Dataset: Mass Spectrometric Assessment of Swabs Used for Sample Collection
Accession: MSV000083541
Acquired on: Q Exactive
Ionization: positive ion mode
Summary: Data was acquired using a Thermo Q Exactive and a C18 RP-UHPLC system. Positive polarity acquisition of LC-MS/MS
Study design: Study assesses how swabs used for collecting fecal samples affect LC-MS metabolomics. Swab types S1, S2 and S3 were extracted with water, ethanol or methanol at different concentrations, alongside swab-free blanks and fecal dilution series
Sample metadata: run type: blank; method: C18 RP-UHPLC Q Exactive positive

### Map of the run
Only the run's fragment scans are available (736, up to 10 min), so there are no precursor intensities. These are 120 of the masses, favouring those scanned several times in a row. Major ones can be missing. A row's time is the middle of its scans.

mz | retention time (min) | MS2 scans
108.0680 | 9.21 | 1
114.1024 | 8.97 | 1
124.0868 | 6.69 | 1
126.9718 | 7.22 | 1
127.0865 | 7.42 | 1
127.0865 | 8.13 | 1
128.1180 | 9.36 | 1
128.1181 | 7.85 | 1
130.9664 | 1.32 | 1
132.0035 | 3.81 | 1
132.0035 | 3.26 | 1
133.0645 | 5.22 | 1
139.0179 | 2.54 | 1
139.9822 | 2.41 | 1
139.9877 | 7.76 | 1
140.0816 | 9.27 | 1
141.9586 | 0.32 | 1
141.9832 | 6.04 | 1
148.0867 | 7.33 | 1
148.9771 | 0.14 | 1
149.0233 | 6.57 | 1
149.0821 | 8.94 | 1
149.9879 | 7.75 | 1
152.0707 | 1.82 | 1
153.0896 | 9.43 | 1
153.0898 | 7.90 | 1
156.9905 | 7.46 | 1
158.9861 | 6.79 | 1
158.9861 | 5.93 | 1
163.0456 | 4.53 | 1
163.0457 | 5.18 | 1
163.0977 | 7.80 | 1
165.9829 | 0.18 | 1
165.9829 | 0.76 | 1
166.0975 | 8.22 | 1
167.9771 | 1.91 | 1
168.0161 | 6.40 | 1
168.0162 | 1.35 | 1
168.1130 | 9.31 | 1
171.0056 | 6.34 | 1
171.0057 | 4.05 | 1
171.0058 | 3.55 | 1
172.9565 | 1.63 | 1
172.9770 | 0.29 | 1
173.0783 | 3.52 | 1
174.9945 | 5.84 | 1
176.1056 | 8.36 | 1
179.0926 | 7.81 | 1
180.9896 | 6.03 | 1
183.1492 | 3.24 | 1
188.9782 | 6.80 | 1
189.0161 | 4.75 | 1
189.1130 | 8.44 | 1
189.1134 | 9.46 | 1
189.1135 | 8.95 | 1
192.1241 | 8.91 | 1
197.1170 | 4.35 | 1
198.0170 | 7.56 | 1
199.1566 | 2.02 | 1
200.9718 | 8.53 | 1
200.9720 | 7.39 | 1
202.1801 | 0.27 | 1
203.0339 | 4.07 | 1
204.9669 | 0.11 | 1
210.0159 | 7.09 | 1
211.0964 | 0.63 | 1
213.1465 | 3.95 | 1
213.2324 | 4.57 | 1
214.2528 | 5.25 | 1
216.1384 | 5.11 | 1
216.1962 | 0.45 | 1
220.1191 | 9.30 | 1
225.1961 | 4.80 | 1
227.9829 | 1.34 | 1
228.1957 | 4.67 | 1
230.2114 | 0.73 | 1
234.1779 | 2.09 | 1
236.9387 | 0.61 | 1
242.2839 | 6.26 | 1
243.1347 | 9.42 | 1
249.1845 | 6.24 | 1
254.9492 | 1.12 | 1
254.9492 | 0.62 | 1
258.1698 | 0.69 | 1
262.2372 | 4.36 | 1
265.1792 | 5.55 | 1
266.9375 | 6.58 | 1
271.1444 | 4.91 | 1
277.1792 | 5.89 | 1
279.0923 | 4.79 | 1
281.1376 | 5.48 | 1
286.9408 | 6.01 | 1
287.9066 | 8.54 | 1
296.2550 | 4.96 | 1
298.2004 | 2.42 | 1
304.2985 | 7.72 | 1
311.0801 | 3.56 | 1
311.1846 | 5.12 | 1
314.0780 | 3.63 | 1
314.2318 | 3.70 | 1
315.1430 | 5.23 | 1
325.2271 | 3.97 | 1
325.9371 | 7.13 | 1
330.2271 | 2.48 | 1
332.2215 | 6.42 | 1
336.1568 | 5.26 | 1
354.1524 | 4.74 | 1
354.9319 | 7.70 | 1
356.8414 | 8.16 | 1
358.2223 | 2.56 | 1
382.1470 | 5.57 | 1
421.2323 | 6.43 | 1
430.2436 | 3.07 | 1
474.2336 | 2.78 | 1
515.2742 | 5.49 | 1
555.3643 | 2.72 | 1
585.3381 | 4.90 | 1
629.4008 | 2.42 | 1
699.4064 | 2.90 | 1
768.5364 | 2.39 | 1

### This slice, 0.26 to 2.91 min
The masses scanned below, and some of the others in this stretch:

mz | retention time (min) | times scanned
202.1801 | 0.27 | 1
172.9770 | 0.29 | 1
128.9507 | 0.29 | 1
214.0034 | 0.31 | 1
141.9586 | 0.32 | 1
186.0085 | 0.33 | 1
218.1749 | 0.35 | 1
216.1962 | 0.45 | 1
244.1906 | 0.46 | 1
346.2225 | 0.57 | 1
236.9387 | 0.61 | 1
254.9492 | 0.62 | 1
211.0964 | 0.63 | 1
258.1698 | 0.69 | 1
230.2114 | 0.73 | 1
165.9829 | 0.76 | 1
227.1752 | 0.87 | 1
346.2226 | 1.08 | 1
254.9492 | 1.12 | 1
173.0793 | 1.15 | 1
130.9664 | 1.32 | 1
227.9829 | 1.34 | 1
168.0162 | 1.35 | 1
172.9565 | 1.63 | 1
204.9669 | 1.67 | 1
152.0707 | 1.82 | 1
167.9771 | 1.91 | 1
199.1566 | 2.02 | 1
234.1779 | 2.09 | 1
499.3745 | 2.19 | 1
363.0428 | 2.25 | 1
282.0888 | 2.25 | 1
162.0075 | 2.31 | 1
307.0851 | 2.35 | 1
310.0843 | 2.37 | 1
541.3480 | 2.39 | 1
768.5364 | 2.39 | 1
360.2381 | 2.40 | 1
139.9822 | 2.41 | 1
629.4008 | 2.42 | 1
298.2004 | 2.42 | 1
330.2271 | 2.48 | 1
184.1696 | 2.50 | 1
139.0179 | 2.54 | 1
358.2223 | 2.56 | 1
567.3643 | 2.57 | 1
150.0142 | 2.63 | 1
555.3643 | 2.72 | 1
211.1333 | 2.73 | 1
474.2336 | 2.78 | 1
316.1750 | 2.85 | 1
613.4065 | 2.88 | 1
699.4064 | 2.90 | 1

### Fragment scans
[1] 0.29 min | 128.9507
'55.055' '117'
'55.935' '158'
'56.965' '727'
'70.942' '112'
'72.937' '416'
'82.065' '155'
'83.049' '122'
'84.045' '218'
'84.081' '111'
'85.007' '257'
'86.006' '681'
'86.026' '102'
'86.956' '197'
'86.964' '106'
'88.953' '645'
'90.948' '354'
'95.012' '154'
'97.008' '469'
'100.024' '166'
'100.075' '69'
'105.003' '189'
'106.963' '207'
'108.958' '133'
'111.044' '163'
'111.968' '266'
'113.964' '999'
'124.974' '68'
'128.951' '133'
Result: No annotation.

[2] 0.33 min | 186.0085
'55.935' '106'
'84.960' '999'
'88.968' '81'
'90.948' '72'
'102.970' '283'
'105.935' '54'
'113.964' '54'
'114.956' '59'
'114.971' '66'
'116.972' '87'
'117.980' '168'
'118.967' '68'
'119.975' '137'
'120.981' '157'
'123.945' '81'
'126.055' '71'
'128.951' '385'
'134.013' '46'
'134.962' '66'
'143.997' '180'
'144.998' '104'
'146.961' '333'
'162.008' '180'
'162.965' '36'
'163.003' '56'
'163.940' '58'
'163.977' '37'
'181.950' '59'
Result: Likely inorganic or metal-containing ion. (p = 0.80)

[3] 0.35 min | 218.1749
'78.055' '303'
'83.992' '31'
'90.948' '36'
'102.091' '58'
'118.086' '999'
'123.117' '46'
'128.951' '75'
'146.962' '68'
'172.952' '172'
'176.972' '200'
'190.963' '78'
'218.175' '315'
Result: Peaks explained: 123.117 C9H15+, 118.086 C5H12NO2+, 102.091 C5H12NO+, 78.055 C2H8NO2+. C11H24NO3+; most likely C11H23NO3 as [M+H]+. No structure assigned. (p = 0.90)

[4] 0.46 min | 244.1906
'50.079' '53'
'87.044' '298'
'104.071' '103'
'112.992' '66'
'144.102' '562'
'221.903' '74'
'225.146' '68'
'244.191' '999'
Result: Fragments: 144.102 C7H14NO2+, 104.071 C4H10NO2+, 87.044 C4H7O2+. C13H26NO3+; most likely C13H25NO3 as [M+H]+. No structure assigned. (p = 0.96). Class: Piperidines.
Ranked candidates for C13H25NO3 [M+H]+:
0.13 CC(=O)OCCN1C(C)(C)CC(O)CC1(C)C (in silico)
0.06 CC1(C)CC(O)CC(C)(C)N1CCCC(=O)O
0.81 not listed

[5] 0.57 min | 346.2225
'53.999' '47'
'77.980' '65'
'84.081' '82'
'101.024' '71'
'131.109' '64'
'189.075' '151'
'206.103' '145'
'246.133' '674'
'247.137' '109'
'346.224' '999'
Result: Fragments: 246.133 C11H20NO5+, 206.103 C8H16NO5+, 189.075 C8H13O5+, 101.024 C4H5O3+, 84.081 C5H10N+. C17H32NO6+; most likely C17H31NO6 as [M+H]+. No structure assigned. (p = 0.77).
Ranked candidates for C17H31NO6 [M+H]+:
0.14 COC(=O)CC(OCCN1C(C)(C)CC(O)CC1(C)C)C(=O)OC
0.10 CC1(C)CC(O)CC(C)(C)N1CCOC(=O)CCC(=O)OCCO (in silico)
0.05 CC1(C)CC(O)CC(C)(C)N1CCOCCOC(=O)CCC(=O)O (in silico)
0.71 not listed

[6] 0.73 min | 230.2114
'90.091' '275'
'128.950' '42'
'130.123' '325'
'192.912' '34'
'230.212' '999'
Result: Assigned ions: 130.123 C7H16NO+, 90.091 C4H12NO+. C13H28NO2+; most likely C13H27NO2 as [M+H]+. No structure assigned. (p = 0.88).
Ranked candidates for C13H27NO2 [M+H]+:
0.15 1-(2-ethoxyethyl)-2,2,6,6-tetramethylpiperidin-4-ol, CCOCCN1C(C)(C)CC(O)CC1(C)C
0.85 not listed

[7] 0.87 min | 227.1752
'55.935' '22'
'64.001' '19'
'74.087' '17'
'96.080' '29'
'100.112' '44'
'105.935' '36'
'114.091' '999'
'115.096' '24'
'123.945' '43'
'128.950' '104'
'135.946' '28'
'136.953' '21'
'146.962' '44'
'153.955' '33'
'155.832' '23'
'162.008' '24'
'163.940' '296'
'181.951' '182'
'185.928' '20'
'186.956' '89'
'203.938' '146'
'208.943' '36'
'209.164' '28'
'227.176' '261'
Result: Fragments: 114.091 C6H12NO+, 100.112 C6H14N+. Ion formula C12H23N2O2+; adduct and structure open. (p = 0.98)

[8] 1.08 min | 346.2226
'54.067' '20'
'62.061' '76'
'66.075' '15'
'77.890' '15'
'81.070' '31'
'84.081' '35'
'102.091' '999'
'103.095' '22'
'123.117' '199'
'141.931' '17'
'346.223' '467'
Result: Peaks explained: 123.117 C9H15+, 102.091 C5H12NO+, 62.061 C2H8NO+. C17H32NO6+; most likely C17H31NO6 as [M+H]+. No structure assigned. (p = 0.99).
Ranked candidates for C17H31NO6 [M+H]+:
0.16 CC1(C)CC(OC(=O)CCC(=O)OCCO)CC(C)(C)N1CCO (in silico)
0.05 CC1(C)CC(OCCOC(=O)CCC(=O)O)CC(C)(C)N1CCO (in silico)
0.79 not listed

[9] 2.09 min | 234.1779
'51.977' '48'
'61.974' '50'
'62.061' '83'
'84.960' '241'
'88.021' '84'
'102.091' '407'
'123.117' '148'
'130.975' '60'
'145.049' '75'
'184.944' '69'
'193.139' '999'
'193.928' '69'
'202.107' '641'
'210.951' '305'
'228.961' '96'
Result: Unknown.

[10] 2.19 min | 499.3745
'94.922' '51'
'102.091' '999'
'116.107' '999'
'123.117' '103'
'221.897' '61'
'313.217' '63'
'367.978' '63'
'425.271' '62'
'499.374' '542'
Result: Fragment formulas: 123.117 C9H15+, 116.107 C6H14NO+, 102.091 C5H12NO+. Ion formula probably C27H51N2O6+. (p = 0.82)

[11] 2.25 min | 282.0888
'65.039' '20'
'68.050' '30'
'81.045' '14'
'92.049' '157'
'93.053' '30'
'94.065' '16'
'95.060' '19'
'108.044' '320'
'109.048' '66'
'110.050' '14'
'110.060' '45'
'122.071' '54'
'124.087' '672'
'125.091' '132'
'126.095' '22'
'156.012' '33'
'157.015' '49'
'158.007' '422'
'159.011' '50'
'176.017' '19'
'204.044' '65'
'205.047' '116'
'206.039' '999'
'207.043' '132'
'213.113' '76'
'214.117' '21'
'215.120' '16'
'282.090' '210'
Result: No annotation.

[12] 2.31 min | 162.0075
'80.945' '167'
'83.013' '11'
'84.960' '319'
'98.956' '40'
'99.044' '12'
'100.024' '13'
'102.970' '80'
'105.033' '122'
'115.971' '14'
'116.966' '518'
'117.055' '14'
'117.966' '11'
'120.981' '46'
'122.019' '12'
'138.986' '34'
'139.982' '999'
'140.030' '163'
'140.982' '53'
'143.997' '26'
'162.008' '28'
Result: Likely inorganic or metal-containing ion. (p = 0.80)

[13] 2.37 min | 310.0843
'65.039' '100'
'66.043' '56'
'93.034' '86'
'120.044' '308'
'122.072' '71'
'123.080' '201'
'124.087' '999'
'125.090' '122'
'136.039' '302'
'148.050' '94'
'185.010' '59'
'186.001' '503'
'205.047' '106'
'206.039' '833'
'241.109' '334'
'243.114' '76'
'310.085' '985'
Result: No confident match or formula.

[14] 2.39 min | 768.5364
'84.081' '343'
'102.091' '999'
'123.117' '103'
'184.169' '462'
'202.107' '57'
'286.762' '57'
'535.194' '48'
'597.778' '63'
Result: No annotation.

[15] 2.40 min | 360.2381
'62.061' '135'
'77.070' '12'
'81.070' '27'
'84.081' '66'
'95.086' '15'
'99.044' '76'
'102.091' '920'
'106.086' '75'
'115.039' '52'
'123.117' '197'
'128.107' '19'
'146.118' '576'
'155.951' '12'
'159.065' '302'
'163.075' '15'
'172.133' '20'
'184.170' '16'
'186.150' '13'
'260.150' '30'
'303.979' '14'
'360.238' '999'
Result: Fragment formulas: 159.065 C7H11O4+, 146.118 C7H16NO2+, 123.117 C9H15+, 102.091 C5H12NO+, 99.044 C5H7O2+, 62.061 C2H8NO+. C18H34NO6+; most likely C18H33NO6 as [M+H]+. No structure assigned. (p = 0.98).
Ranked candidates for C18H33NO6 [M+H]+:
0.04 COC(=O)CCC(=O)OC1CC(C)(C)N(OCC(C)(C)O)C(C)(C)C1
0.03 CC(C)(O)CON1C(C)(C)CC(OC(=O)CCCC(=O)O)CC1(C)C
0.03 CC1(C)CC(O)CC(C)(C)N1CCOCCOC(=O)CCCC(=O)O (in silico)
0.90 not listed

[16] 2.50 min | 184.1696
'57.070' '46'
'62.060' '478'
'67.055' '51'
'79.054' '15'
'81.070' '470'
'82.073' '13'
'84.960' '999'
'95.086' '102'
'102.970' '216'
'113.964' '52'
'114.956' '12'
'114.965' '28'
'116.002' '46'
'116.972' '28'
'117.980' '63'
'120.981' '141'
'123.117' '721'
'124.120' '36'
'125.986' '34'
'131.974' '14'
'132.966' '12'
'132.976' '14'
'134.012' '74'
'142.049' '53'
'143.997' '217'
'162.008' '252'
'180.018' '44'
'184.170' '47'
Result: Ion formula probably C11H22NO+. Possibly formed in the source. Some main peaks are unassigned, so the spectrum may be mixed.

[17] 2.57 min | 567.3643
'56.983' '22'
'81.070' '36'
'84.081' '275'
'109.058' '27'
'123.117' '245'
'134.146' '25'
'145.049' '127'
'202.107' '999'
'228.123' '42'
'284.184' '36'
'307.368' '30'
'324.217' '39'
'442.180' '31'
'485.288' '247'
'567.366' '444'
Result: Fragments: 202.107 C9H16NO4+, 84.081 C5H10N+. C30H51N2O8+; most likely C30H50N2O8 as [M+H]+. No structure assigned. (p = 0.88)

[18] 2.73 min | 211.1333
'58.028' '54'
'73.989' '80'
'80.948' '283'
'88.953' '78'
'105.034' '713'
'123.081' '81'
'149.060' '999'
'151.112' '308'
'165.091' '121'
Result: Peaks explained: 151.112 C10H15O+, 149.060 C9H9O2+, 105.034 C7H5O+. C12H19O3+; most likely C12H18O3 as [M+H]+. No structure assigned. (p = 0.89)

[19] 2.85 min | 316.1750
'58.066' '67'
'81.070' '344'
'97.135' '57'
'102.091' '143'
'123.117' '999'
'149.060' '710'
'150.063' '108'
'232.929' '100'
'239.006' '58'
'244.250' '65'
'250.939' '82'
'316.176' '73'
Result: Candidate ion formulas, none certain: C15H26NO6+, score 0.67. Under C15H26NO6+: peaks explained: 149.060 C9H9O2+, 123.117 C9H15+, 102.091 C5H12NO+, 81.070 C6H9+, 58.066 C3H8N+.

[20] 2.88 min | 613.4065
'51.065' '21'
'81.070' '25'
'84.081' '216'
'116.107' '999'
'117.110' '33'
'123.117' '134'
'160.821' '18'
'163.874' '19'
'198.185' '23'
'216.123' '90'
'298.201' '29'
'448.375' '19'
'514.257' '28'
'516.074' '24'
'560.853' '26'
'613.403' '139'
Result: Peaks explained: 216.123 C10H18NO4+, 123.117 C9H15+, 116.107 C6H14NO+, 84.081 C5H10N+. Ion formula probably C32H57N2O9+. (p = 0.78)

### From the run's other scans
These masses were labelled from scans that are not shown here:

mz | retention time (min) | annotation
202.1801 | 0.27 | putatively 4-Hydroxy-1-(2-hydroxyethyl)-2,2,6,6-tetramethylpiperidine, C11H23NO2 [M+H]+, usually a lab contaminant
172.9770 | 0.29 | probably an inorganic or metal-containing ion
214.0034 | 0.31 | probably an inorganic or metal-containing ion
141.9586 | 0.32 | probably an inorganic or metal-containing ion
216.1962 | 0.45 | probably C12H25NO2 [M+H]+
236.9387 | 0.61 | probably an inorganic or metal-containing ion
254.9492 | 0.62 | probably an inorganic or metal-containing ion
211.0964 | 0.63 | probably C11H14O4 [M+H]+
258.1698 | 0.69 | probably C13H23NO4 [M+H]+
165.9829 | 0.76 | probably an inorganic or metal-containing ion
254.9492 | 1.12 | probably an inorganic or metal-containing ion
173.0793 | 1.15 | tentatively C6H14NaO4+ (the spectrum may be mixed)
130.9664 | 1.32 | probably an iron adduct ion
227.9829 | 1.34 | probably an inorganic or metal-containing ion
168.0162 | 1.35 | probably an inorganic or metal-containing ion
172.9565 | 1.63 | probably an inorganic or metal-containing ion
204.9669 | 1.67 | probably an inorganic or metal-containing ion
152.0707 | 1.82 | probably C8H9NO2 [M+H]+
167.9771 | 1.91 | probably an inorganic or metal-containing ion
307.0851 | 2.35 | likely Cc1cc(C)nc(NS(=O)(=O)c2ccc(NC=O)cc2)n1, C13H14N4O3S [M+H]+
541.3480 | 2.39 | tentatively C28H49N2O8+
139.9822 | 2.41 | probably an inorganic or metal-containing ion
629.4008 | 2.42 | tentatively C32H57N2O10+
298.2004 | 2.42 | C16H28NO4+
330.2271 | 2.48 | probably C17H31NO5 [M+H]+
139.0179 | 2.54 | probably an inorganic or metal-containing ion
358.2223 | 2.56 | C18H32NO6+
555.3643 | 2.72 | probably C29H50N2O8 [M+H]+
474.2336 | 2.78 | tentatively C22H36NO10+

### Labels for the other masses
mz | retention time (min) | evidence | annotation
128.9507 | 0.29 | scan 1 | no label
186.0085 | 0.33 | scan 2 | probably an inorganic or metal-containing ion
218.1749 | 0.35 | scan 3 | probably C11H23NO3 [M+H]+
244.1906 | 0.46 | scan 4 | probably C13H25NO3 [M+H]+
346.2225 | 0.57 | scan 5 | probably C17H31NO6 [M+H]+
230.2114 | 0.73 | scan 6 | probably C13H27NO2 [M+H]+
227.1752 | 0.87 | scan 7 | C12H23N2O2+
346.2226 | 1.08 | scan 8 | probably C17H31NO6 [M+H]+
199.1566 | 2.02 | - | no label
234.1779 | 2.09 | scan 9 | no label
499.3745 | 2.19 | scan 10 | tentatively C27H51N2O6+
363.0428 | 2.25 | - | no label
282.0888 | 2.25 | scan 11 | no label
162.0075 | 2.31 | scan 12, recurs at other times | probably an inorganic or metal-containing ion (perhaps background, or a peak's tail)
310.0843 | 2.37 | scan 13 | no label
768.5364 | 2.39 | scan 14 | no label
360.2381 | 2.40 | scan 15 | probably C18H33NO6 [M+H]+
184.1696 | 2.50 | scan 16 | tentatively C11H22NO+ (the spectrum may be mixed)
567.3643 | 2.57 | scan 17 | probably C30H50N2O8 [M+H]+
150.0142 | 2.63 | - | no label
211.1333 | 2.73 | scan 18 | probably C12H18O3 [M+H]+
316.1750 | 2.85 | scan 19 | no label
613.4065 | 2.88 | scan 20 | tentatively C32H57N2O9+
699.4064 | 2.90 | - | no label